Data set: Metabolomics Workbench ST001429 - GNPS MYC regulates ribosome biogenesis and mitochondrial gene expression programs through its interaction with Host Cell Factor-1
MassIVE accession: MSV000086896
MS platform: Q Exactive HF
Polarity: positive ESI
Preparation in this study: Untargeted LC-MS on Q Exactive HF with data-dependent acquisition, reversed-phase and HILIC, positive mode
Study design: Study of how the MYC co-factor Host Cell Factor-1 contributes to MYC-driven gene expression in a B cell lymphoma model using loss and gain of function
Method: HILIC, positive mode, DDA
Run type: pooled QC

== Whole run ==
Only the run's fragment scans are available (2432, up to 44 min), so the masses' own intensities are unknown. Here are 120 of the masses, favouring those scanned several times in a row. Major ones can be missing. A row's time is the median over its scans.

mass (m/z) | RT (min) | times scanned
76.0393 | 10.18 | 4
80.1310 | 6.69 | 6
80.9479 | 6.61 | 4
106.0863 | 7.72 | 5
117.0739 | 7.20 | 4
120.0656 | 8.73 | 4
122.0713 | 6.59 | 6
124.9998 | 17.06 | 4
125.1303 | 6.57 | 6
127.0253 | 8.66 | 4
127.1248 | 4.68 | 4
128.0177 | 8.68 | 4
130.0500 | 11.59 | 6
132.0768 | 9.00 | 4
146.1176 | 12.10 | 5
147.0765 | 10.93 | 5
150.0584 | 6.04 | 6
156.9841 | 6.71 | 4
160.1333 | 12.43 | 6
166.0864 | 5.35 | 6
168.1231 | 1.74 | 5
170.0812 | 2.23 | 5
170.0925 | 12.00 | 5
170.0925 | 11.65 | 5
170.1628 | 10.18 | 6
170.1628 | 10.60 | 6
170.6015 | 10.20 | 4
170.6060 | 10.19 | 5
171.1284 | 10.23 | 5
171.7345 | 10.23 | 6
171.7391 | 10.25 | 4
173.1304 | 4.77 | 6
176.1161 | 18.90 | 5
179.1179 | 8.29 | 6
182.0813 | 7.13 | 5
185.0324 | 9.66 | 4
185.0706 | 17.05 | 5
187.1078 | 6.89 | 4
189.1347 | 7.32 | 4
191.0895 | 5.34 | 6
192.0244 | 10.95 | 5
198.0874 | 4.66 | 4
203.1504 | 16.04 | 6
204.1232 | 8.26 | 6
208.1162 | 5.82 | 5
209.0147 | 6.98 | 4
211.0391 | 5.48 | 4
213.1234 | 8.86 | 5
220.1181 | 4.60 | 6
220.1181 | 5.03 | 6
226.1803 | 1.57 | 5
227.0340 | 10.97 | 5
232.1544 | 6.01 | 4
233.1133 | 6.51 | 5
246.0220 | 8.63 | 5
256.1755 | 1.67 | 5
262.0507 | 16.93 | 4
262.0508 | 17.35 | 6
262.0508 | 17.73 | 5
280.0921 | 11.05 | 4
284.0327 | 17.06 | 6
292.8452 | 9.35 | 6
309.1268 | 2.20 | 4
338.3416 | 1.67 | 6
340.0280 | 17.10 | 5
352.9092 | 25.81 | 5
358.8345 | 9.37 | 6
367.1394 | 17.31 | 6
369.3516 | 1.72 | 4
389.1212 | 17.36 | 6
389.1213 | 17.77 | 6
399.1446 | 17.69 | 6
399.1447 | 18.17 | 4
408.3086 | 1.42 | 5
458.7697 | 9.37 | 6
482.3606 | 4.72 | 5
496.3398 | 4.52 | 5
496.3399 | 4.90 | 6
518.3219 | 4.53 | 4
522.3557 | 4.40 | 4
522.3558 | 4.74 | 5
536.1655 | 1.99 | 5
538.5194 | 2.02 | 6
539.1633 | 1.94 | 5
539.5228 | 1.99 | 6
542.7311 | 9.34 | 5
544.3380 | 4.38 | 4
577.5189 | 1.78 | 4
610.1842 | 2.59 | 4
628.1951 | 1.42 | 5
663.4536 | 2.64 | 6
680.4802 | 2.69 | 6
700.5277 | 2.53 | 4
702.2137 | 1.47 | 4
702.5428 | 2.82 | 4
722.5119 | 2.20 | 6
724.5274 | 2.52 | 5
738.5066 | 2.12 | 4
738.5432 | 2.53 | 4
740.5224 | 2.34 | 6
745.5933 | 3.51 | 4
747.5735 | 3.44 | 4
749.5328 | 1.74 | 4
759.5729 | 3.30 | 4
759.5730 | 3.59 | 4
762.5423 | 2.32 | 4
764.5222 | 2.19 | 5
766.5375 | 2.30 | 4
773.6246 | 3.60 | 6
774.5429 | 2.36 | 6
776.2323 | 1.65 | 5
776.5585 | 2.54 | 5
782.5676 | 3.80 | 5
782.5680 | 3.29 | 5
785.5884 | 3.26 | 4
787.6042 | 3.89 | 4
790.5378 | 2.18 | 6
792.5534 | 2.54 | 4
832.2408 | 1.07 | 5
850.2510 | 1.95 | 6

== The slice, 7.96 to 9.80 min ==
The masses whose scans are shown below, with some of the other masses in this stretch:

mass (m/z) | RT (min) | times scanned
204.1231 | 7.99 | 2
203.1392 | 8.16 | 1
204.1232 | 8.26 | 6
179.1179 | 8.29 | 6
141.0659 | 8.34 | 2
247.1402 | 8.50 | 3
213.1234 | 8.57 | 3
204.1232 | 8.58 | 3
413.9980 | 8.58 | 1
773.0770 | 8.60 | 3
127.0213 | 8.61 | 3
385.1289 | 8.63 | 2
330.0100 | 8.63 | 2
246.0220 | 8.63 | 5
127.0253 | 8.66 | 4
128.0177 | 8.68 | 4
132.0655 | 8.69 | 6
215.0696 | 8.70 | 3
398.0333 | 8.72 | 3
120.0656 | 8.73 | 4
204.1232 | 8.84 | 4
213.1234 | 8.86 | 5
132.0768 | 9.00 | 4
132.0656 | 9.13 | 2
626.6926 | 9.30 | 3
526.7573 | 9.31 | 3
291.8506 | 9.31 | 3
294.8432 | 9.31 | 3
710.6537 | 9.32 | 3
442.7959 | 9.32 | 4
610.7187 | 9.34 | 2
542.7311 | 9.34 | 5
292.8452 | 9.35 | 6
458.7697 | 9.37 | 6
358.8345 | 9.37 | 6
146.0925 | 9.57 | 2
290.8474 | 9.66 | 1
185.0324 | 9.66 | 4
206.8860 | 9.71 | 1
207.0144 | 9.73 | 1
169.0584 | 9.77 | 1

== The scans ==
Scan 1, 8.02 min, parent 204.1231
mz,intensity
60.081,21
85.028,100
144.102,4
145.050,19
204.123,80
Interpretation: Composition C9H18NO4+; not identified further. (p = 1.00).
Annotated peaks: m/z 60.081 C3H10N+; m/z 85.028 C4H5O2+; m/z 145.050 C6H9O4+ (C3H9N lost); m/z 204.123 C9H18NO4+ (precursor)

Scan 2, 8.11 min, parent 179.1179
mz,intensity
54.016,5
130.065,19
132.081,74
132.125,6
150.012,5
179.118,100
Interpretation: Composition C10H15N2O+; not identified further. (p = 1.00).
Annotated peaks: m/z 130.065 C9H8N+; m/z 132.081 C9H10N+ (CH5NO lost); m/z 179.118 C10H15N2O+ (precursor)

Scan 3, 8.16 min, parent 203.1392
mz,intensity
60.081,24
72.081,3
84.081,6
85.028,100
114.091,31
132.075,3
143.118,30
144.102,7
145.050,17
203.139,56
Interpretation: Composition C9H19N2O3+; not identified further. (p = 1.00).
Annotated peaks: m/z 60.081 C3H10N+; m/z 84.081 C5H10N+; m/z 85.028 C4H5O2+; m/z 114.091 C6H12NO+ (C3H7NO2 lost); m/z 143.118 C7H15N2O+ (C2H4O2 lost); m/z 144.102 C7H14NO2+ (C2H5NO lost); m/z 203.139 C9H19N2O3+ (precursor)

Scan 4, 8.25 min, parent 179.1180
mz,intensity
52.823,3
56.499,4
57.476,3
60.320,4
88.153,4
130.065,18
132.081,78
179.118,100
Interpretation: Composition C10H15N2O+; not identified further. (p = 1.00).
Annotated peaks: m/z 130.065 C9H8N+; m/z 132.081 C9H10N+ (CH5NO lost); m/z 179.118 C10H15N2O+ (precursor)

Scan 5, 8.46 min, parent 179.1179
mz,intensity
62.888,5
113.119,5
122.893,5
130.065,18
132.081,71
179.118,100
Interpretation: Composition C10H15N2O+; not identified further. (p = 1.00).
Annotated peaks: m/z 130.065 C9H8N+; m/z 132.081 C9H10N+ (CH5NO lost); m/z 179.118 C10H15N2O+ (precursor)

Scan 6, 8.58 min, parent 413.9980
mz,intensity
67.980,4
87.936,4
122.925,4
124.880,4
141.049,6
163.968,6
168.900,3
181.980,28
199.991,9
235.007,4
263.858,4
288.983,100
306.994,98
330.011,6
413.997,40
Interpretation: Candidate ion formulas, none certain: C15H13ClN3O5S2+ 0.14.

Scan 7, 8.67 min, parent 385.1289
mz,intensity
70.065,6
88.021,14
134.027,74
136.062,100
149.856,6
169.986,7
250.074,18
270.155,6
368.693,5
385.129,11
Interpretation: S-adenosylhomocysteine, Nc1ncnc2c1ncn2C1OC(CSCCC(N)C(=O)O)C(O)C1O; C14H20N6O5S, [M+H]+. No standard was run. (p = 0.91). Likely class: 5'-deoxyribonucleosides.
Annotated peaks: m/z 70.065 C4H8N+; m/z 88.021 C3H6NS+; m/z 134.027 C4H8NO2S+ from *SCCC(N)C(=O)O; m/z 136.062 C5H6N5+ protonated adenine; m/z 250.074 C9H16NO5S+ from *C1OC(CSCCC(N)C(=O)O)C(O)C1O; m/z 385.129 C14H21N6O5S+ (precursor)
Candidates for C14H20N6O5S [M+H]+, with the chance of each: S-adenosylhomocysteine, Nc1ncnc2c1ncn2C1OC(CSCCC(N)C(=O)O)C(O)C1O: 0.91; something else: 0.09

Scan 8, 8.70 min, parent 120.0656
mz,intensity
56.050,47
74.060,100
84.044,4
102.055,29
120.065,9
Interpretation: C4H10NO3+; most likely C4H9NO3 as [M+H]+. No structure assigned. (p = 1.00).
Annotated peaks: m/z 56.050 C3H6N+ (CH2O2 + H2O lost); m/z 74.060 C3H8NO+ (CH2O2 lost); m/z 102.055 C4H8NO2+ (H2O lost); m/z 120.065 C4H10NO3+ (precursor)
Candidates for C4H9NO3 [M+H]+, with the chance of each: threonine, CC(O)C(N)C(=O)O: 0.16; something else: 0.84

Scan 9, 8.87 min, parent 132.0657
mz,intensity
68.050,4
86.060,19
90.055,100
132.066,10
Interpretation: [M+H]+ of C5H9NO3, probably N-acetylalanine, CC(=O)NC(C)C(=O)O. (p = 0.74). Likely class: Carboxylic acids and derivatives.
Annotated peaks: m/z 68.050 C4H6N+ (CH2O2 + H2O lost); m/z 86.060 C4H8NO+ (CH2O2 lost); m/z 90.055 C3H8NO2+ (C2H2O lost); m/z 132.066 C5H10NO3+ (precursor)
Candidates for C5H9NO3 [M+H]+, with the chance of each: N-acetylalanine, CC(=O)NC(C)C(=O)O: 0.74; something else: 0.26

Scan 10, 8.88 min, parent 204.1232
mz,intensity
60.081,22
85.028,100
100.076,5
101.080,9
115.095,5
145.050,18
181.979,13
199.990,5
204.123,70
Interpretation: Composition C9H18NO4+; not identified further. (p = 1.00).
Annotated peaks: m/z 60.081 C3H10N+; m/z 85.028 C4H5O2+; m/z 100.076 C5H10NO+; m/z 145.050 C6H9O4+ (C3H9N lost); m/z 204.123 C9H18NO4+ (precursor)

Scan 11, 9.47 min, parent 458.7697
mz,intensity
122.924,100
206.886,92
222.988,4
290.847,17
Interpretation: Likely inorganic or metal-containing ion. A better scan would help confirm this. (p = 0.78)

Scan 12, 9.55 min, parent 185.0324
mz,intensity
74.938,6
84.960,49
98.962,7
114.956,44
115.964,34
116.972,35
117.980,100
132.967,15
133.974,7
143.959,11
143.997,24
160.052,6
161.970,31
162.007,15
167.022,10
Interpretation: Likely inorganic or metal-containing ion. (p = 0.80)

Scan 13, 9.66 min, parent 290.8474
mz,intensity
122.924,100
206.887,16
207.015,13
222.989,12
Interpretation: Likely inorganic or metal-containing ion. (p = 0.65)

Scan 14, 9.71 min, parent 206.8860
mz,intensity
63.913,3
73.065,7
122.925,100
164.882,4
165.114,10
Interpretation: Likely inorganic or metal-containing ion. (p = 0.65)

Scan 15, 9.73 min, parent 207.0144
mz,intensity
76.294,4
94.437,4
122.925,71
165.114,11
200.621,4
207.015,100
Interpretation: Composition C5H9KN2NaO3+; not identified further. Another ion of the same compound would help confirm this.

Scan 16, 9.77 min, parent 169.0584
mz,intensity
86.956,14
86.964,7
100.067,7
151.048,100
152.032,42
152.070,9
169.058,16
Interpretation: Glutamine, NC(=O)CCC(N)C(=O)O; C5H10N2O3, [M+Na]+. No standard was run. (p = 0.91).
Annotated peaks: m/z 151.048 C5H8N2NaO2+ (H2O lost); m/z 152.032 C5H7NNaO3+ (NH3 lost); m/z 169.058 C5H10N2NaO3+ (precursor)
Candidates for C5H10N2O3 [M+Na]+, with the chance of each: Glutamine, NC(=O)CCC(N)C(=O)O: 0.91; something else: 0.09

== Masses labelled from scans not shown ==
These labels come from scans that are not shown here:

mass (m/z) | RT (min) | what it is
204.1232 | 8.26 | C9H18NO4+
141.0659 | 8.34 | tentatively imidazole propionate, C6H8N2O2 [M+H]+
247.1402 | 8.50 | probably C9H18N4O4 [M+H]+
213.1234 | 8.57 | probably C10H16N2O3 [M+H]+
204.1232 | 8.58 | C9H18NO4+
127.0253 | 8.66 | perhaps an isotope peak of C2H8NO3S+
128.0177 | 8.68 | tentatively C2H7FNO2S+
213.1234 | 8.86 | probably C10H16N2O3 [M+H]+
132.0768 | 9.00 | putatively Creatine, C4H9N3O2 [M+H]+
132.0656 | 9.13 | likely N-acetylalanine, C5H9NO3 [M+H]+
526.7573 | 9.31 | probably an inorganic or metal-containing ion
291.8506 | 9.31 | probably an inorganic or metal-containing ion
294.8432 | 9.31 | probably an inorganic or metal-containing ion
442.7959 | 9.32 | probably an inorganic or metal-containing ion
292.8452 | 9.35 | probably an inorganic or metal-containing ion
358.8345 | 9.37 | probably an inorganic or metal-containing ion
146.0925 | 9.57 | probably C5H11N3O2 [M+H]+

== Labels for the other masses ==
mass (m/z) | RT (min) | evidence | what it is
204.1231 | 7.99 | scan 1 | C9H18NO4+
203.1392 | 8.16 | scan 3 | C9H19N2O3+
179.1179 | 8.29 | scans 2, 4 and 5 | C10H15N2O+
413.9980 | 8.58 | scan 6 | no label
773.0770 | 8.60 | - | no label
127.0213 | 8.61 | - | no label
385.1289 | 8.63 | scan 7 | S-adenosylhomocysteine, C14H20N6O5S [M+H]+
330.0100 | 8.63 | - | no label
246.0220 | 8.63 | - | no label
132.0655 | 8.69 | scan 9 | likely N-acetylalanine, C5H9NO3 [M+H]+
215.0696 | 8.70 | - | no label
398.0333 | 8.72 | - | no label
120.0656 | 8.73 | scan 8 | probably C4H9NO3 [M+H]+
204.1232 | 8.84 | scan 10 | C9H18NO4+
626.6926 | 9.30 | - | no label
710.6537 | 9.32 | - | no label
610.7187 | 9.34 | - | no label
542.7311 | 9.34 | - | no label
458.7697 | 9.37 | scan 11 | probably an inorganic or metal-containing ion
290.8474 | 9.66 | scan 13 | probably an inorganic or metal-containing ion
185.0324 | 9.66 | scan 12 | probably an inorganic or metal-containing ion
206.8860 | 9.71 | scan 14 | probably an inorganic or metal-containing ion
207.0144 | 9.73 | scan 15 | probably C5H9KN2NaO3+
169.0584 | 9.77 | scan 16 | Glutamine, C5H10N2O3 [M+Na]+